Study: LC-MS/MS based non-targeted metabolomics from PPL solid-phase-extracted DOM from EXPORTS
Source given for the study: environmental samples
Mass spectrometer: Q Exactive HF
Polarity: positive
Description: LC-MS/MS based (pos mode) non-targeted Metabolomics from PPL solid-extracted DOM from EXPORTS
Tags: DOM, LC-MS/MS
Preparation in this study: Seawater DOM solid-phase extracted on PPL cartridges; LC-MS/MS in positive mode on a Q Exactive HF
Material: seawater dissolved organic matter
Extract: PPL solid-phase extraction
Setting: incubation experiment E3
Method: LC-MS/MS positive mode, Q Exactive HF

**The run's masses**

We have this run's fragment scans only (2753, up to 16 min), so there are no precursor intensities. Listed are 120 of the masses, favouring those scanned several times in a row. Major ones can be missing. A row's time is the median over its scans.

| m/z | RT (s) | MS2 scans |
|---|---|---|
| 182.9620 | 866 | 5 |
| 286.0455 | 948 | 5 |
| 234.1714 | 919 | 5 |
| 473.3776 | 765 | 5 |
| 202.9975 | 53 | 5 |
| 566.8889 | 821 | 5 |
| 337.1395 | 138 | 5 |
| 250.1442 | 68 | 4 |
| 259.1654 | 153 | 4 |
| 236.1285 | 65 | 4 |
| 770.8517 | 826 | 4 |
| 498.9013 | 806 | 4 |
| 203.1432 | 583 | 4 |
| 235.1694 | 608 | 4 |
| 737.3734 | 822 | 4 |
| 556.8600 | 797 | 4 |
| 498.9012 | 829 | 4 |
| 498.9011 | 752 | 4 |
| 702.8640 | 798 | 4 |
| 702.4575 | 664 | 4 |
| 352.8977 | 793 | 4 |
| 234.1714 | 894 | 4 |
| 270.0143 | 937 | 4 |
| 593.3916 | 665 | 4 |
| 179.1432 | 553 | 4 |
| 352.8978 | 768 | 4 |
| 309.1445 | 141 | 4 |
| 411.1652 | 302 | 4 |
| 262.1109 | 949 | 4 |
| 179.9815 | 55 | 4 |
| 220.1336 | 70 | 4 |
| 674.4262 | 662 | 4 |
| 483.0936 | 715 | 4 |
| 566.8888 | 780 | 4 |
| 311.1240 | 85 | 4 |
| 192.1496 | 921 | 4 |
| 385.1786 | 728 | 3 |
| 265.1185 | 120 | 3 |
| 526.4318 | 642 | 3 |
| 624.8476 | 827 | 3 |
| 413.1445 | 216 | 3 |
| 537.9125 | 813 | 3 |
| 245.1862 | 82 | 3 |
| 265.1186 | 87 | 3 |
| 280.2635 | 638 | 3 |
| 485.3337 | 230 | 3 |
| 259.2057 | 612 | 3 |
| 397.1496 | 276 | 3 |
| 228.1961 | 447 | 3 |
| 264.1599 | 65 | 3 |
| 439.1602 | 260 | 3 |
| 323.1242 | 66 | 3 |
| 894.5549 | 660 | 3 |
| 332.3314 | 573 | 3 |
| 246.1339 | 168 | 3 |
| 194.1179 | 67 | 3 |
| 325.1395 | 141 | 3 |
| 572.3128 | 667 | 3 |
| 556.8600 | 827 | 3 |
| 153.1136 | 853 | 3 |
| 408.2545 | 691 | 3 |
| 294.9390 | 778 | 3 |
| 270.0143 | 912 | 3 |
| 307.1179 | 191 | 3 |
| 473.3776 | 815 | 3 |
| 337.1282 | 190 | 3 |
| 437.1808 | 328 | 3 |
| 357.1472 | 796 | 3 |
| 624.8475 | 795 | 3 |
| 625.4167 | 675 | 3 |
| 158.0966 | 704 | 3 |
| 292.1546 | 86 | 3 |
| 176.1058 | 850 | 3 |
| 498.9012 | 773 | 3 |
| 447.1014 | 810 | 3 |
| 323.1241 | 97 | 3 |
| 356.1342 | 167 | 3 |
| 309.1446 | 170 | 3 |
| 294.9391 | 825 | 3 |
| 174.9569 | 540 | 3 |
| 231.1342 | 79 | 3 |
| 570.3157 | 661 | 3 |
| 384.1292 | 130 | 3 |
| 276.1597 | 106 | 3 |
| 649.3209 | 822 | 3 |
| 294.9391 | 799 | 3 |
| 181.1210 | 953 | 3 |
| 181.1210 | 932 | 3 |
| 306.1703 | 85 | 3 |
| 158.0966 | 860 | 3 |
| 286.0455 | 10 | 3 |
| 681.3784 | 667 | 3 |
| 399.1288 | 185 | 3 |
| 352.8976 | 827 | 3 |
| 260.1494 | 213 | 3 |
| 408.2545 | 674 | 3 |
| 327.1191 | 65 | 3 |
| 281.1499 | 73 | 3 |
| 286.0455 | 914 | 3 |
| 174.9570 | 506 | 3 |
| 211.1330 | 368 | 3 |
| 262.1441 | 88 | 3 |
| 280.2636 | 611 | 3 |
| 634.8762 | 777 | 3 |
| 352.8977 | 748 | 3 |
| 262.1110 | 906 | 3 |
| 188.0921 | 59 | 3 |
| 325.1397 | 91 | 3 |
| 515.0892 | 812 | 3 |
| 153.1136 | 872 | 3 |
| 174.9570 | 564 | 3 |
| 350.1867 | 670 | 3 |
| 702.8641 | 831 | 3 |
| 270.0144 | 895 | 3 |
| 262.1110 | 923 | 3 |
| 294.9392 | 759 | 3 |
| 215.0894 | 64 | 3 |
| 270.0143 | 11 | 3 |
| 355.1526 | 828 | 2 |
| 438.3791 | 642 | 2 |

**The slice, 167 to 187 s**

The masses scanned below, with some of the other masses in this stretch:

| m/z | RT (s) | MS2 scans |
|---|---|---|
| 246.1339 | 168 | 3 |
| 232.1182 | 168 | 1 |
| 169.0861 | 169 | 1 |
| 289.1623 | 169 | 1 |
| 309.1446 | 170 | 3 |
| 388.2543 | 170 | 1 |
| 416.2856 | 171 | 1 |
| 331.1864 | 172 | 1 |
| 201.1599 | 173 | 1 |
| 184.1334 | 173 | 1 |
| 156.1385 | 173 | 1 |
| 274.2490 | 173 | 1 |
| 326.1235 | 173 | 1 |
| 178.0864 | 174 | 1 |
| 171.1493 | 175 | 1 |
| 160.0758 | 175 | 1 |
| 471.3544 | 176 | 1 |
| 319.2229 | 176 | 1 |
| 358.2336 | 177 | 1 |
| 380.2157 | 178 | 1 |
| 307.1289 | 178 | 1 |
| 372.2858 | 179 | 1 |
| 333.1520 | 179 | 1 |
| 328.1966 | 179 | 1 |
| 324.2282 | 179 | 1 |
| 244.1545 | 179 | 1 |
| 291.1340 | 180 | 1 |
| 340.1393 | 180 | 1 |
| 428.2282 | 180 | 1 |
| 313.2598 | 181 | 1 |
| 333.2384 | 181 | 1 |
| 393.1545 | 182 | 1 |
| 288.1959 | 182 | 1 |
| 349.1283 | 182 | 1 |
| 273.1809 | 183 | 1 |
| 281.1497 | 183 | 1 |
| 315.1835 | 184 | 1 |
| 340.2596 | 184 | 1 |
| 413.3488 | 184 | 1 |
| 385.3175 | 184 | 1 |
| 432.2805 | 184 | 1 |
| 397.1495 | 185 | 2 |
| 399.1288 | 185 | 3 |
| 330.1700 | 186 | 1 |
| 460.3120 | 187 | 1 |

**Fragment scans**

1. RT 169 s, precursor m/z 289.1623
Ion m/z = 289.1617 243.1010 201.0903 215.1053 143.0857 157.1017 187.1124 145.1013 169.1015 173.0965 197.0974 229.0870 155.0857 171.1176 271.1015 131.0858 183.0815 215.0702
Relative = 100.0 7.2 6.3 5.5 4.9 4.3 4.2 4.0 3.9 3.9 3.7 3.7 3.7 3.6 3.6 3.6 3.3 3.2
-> The ion is C12H26NaO6+. This ion alone may not settle the call.

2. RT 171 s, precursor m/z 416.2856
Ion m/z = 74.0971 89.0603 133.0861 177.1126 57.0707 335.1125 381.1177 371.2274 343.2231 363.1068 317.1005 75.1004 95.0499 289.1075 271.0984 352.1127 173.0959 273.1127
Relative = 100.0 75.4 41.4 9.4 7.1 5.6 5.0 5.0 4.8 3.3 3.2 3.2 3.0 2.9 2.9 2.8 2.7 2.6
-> Tentative composition C18H42NO9+. Estimated probability 0.50.

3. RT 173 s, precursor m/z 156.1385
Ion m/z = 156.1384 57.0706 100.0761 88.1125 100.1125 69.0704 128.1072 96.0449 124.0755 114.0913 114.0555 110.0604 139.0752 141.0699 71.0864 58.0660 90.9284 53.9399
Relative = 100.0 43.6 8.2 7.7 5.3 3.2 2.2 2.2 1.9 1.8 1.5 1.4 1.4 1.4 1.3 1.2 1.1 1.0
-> Neutral losses: C4H8 to 100.0761. Ion C9H18NO+, likely [M+H]+ of C9H17NO; structure open. Estimated probability 0.86.
Structure candidates for C9H17NO [M+H]+, most likely first: 7% 3-methyl-N-(2-methylpropyl)but-2-enamide, CC(C)=CC(=O)NCC(C)C | 4% N-(2-methylpropyl)pent-4-enamide, C=CCCC(=O)NCC(C)C | 89% something else

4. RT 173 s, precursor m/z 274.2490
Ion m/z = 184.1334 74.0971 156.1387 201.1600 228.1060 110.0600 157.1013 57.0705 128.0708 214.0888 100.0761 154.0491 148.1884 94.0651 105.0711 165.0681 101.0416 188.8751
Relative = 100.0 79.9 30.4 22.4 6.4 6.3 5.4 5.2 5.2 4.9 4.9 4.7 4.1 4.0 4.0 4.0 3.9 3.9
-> Fragments with one fitting formula: 156.1387 C9H18NO+, 74.0971 C4H12N+, 57.0705 C4H9+. Tentative formulas, best first: C14H32N3O2+, score 0.29. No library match.

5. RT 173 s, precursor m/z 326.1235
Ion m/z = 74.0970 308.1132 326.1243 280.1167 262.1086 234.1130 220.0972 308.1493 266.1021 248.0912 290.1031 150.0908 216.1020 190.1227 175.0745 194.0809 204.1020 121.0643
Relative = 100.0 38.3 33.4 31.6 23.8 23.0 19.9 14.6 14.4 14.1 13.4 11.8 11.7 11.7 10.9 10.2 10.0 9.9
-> Neutral losses: H2O to 308.1132, 2 H2O to 290.1031, CH2O2 + H2O to 262.1086, C6H8O6 to 150.0908. Ion C15H20NO7+, likely [M+H]+ of C15H19NO7; structure open. Estimated probability 0.83.

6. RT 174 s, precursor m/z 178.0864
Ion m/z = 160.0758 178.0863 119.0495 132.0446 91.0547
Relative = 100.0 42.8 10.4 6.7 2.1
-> Fragment formulas: 160.0758 C10H10NO+, 132.0446 C8H6NO+, 119.0495 C8H7O+. The ion is C10H12NO2+. Estimated probability 1.00.
Structure candidates for C10H11NO2 [M+H]+, most likely first: 6% 2-oxo-N-(p-tolyl)propanamide, CC(=O)C(=O)Nc1ccc(C)cc1 | 5% 5-Hydroxytryptophol, OCCc1c[nH]c2ccc(O)cc12 | 89% something else

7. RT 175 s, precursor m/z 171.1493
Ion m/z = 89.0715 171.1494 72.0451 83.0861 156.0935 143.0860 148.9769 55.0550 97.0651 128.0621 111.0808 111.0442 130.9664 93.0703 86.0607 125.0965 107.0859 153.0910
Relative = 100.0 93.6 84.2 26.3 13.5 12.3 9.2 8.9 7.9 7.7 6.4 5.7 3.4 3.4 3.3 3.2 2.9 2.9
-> Assigned ions: 111.0808 C7H11O+, 97.0651 C6H9O+, 89.0715 C3H9N2O+, 83.0861 C6H11+, 72.0451 C3H6NO+, 55.0550 C4H7+. Ion C9H19N2O+, likely [M+H]+ of C9H18N2O; structure open. Estimated probability 0.87.
Structure candidates for C9H18N2O [M+H]+, most likely first: 23% 3-Cyclohexyl-1,1-dimethylurea, CN(C)C(=O)NC1CCCCC1 | 77% something else

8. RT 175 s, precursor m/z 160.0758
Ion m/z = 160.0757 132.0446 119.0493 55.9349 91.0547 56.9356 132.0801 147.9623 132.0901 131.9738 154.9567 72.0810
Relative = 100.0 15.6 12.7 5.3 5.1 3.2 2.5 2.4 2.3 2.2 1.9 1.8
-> The ion is C10H10NO+. Estimated probability 0.93.

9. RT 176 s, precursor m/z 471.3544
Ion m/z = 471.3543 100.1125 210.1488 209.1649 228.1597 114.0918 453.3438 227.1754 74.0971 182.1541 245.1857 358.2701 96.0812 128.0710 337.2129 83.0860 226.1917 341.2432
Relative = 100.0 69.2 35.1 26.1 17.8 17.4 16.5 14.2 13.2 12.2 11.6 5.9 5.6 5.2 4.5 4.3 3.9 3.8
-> Ion C24H47N4O5+, likely [M+H]+ of C24H46N4O5; structure open. Estimated probability 0.96. Likely class: Fatty Acyls.

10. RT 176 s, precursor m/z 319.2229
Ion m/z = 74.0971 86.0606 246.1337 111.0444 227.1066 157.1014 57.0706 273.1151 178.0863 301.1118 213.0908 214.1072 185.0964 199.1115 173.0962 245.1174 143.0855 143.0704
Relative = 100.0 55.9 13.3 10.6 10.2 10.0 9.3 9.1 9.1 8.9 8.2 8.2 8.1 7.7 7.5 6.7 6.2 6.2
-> Tentative composition C15H31N2O5+. This ion alone may not settle the call. Estimated probability 0.68.

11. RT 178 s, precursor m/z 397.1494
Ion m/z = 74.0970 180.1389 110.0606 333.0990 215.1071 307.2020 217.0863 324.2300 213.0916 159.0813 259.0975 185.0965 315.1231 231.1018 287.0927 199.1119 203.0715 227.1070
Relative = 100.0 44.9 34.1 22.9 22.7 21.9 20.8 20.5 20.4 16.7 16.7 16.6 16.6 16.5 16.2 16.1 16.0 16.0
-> Neutral losses: C6H12O6 to 217.0863. Ion C19H25O9+, likely [M+H]+ of C19H24O9; structure open. Estimated probability 0.96.

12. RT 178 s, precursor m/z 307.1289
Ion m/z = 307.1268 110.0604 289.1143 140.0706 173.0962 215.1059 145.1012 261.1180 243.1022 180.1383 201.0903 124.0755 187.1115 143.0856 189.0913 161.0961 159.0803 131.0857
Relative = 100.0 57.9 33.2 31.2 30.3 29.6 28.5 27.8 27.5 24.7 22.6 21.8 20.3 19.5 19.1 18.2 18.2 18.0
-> Fragments with one fitting formula: 145.1012 C11H13+, 143.0856 C11H11+, 131.0857 C10H11+, 110.0604 C6H8NO+. No formula scored well. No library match.

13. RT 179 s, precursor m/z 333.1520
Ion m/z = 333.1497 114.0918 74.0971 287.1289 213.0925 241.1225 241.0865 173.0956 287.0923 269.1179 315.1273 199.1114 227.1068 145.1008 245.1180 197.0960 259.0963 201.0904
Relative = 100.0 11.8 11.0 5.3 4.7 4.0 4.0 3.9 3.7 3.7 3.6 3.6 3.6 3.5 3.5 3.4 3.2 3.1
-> Fragments with one fitting formula: 114.0918 C6H12NO+, 74.0971 C4H12N+. No formula scored well. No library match.

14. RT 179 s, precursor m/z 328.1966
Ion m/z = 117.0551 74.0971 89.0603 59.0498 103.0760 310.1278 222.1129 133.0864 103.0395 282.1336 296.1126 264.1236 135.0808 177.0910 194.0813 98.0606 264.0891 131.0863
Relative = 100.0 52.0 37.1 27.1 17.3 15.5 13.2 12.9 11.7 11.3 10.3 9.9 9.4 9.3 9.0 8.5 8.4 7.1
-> The ion is C13H30NO8+. This scan alone may not settle the call. Estimated probability 0.97.

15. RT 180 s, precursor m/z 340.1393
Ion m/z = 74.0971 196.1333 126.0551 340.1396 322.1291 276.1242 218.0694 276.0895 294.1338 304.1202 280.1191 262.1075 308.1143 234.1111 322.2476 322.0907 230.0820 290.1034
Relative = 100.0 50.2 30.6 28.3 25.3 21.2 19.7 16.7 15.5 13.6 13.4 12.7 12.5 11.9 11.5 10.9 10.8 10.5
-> Neutral losses: H2O to 322.1291, 2 H2O to 304.1202, CH2O2 to 294.1338, CH2O2 + H2O to 276.1242. Ion C16H22NO7+, likely [M+H]+ of C16H21NO7; structure open. Estimated probability 0.83.

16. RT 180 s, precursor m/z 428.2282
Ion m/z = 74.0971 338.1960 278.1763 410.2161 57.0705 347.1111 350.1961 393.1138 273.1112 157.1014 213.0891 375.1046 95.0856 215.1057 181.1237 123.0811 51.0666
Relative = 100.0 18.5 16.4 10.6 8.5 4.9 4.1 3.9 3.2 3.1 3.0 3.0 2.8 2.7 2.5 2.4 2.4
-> Assigned ions: 278.1763 C16H24NO3+, 74.0971 C4H12N+. Tentative composition C21H34NO8+. Estimated probability 0.61.

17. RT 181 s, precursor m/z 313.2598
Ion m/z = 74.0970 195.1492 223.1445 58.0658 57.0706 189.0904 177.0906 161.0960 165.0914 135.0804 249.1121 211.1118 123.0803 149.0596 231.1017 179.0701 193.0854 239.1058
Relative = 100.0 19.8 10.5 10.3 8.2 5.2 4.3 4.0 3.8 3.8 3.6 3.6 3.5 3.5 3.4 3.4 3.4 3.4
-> Fragments with one fitting formula: 74.0970 C4H12N+, 58.0658 C3H8N+, 57.0706 C4H9+. Tentative formulas, best first: C16H33N4O2+, score 0.13. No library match.

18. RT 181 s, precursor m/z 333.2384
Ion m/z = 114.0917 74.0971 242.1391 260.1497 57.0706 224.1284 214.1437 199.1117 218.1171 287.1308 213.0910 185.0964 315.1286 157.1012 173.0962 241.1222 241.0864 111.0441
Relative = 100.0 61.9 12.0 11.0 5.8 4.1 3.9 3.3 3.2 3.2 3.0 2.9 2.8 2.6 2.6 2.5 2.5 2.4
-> Ion C16H33N2O5+, likely [M+NH4]+ of C16H29NO5; structure open. This scan alone may not settle the call. Estimated probability 0.81.

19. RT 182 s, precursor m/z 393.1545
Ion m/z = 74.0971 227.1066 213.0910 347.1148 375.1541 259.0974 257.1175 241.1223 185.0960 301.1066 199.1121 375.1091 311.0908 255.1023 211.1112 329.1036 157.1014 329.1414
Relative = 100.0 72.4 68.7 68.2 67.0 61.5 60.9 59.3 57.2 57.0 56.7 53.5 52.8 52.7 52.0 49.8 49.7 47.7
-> Neutral losses: C2H6O to 347.1148, C6H12O6 to 213.0910. Assigned ions: 347.1148 C18H19O7+, 259.0974 C15H15O4+, 257.1175 C16H17O3+, 241.1223 C16H17O2+, 227.1066 C15H15O2+, 213.0910 C14H13O2+. Ion C20H25O8+, likely [M+H]+ of C20H24O8; structure open. Estimated probability 0.92.

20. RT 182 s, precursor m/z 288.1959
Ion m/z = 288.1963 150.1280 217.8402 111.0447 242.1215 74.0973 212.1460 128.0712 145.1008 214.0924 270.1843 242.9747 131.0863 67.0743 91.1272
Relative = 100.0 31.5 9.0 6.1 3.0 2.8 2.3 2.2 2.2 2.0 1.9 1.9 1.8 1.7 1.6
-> The ion is C18H26NO2+. This scan alone may not settle the call. Estimated probability 0.97.

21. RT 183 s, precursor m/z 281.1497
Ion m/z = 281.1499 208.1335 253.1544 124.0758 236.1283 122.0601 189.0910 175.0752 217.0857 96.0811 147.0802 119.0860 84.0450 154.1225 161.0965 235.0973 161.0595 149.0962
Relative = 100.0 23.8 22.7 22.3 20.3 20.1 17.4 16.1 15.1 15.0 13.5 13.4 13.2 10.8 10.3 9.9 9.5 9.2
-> Neutral losses: CH3NO to 236.1283. Tentative composition C14H21N2O4+. Estimated probability 0.79.

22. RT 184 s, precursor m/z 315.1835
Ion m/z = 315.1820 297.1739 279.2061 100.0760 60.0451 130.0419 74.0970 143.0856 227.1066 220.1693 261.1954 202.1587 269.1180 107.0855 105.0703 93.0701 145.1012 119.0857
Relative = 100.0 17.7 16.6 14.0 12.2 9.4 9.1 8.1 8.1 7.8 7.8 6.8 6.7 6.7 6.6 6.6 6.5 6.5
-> Neutral losses: H2O to 297.1739. Fragments with one fitting formula: 143.0856 C11H11+, 107.0855 C8H11+, 100.0760 C5H10NO+, 74.0970 C4H12N+, 60.0451 C2H6NO+. No formula scored well. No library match.

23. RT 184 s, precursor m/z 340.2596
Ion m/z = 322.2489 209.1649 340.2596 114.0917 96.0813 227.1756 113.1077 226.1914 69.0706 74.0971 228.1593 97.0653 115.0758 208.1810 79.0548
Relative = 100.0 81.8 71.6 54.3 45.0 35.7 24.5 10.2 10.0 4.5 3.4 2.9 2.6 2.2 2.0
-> Fragment formulas: 209.1649 C12H21N2O+, 114.0917 C6H12NO+. The ion is C18H34N3O3+. Estimated probability 0.99. Likely class: Lactams.

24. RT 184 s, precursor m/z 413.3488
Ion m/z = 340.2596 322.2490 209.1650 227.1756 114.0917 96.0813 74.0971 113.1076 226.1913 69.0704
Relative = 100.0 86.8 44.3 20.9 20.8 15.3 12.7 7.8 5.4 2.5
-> Fragments with one fitting formula: 114.0917 C6H12NO+, 113.1076 C6H13N2+, 96.0813 C6H10N+, 74.0971 C4H12N+. No formula scored well. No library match.

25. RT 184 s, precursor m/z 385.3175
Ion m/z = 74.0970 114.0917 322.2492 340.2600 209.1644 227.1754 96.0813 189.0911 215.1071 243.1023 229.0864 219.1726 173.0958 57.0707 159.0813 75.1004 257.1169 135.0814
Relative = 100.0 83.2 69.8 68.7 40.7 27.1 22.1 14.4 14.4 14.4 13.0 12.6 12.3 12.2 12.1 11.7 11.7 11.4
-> Neutral losses: C2H7N to 340.2600. Fragments with one fitting formula: 135.0814 C9H11O+, 114.0917 C6H12NO+, 96.0813 C6H10N+, 74.0970 C4H12N+. Tentative formulas, best first: C20H41N4O3+, score 0.20. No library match.

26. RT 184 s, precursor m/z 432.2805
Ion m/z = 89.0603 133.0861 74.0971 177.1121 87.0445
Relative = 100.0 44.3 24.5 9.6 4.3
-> The ion is C18H42NO10+. Estimated probability 1.00. Likely class: Organooxygen compounds.

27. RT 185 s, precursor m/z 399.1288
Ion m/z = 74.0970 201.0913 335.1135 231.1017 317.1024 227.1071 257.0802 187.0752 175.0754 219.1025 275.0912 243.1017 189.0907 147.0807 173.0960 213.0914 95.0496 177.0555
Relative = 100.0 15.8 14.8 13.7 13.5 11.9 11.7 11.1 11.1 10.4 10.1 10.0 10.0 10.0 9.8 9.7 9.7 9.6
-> Neutral losses: CH2O2 + H2O to 335.1135. Assigned ions: 335.1135 C17H19O7+, 317.1024 C17H17O6+, 231.1017 C14H15O3+, 201.0913 C13H13O2+. Ion C18H23O10+, likely [M+H]+ of C18H22O10; structure open.

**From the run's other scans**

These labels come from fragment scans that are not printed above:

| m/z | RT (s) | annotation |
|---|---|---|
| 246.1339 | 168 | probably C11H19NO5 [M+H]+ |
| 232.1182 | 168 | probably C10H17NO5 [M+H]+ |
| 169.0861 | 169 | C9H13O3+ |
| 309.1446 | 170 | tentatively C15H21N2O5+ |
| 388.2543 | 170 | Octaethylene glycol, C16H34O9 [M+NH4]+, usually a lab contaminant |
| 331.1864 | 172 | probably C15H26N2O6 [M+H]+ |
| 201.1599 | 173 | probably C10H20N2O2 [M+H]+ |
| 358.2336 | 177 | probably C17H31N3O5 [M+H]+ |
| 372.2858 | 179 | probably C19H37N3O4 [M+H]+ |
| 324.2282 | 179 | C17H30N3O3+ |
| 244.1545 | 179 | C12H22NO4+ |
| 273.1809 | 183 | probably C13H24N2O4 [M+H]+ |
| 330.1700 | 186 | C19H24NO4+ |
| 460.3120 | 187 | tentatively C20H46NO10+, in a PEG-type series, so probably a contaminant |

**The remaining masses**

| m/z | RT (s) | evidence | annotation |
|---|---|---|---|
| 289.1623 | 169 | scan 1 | probably C12H26NaO6+ |
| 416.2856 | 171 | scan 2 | tentatively C18H42NO9+, in a PEG-type series, so probably a contaminant |
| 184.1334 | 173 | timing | probably [M+H-NH3]+ of the molecule that gives 201.1599 (C10H20N2O2) |
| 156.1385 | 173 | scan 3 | probably C9H17NO [M+H]+ |
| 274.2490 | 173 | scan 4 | unknown |
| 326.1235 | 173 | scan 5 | probably C15H19NO7 [M+H]+ |
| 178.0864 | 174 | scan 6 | C10H12NO2+ |
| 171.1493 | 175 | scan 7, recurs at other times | probably C9H18N2O [M+H]+ (perhaps background, or a peak's tail) |
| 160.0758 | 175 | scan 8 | C10H10NO+ |
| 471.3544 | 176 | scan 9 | probably C24H46N4O5 [M+H]+ |
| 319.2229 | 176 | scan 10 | tentatively C15H31N2O5+ |
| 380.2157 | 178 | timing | probably [M+Na]+ of the molecule that gives 358.2336 (C17H31N3O5) |
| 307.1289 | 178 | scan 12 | unknown |
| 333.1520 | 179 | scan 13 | unknown |
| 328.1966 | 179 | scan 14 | probably C13H30NO8+ |
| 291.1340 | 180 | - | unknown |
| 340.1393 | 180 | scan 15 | probably C16H21NO7 [M+H]+ |
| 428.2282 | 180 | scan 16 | tentatively C21H34NO8+ |
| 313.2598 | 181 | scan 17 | unknown |
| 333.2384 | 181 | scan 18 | probably C16H29NO5 [M+NH4]+ |
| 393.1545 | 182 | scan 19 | probably C20H24O8 [M+H]+ |
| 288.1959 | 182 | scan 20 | probably C18H26NO2+ |
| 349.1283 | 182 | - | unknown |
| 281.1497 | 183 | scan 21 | tentatively C14H21N2O4+ |
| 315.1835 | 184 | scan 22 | unknown |
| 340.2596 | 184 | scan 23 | C18H34N3O3+ |
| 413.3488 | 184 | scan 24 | unknown |
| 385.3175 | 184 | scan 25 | unknown |
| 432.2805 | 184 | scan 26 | C18H42NO10+ |
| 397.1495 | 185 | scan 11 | probably C19H24O9 [M+H]+ |
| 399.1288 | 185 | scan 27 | probably C18H22O10 [M+H]+ |

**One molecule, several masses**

- At 173 s, 2 masses probably come from one molecule, C10H20N2O2: 201.1599 [M+H]+ and 184.1334 [M+H-NH3]+.
- At 177 s, 2 masses probably come from one molecule, C17H31N3O5: 358.2336 [M+H]+ and 380.2157 [M+Na]+.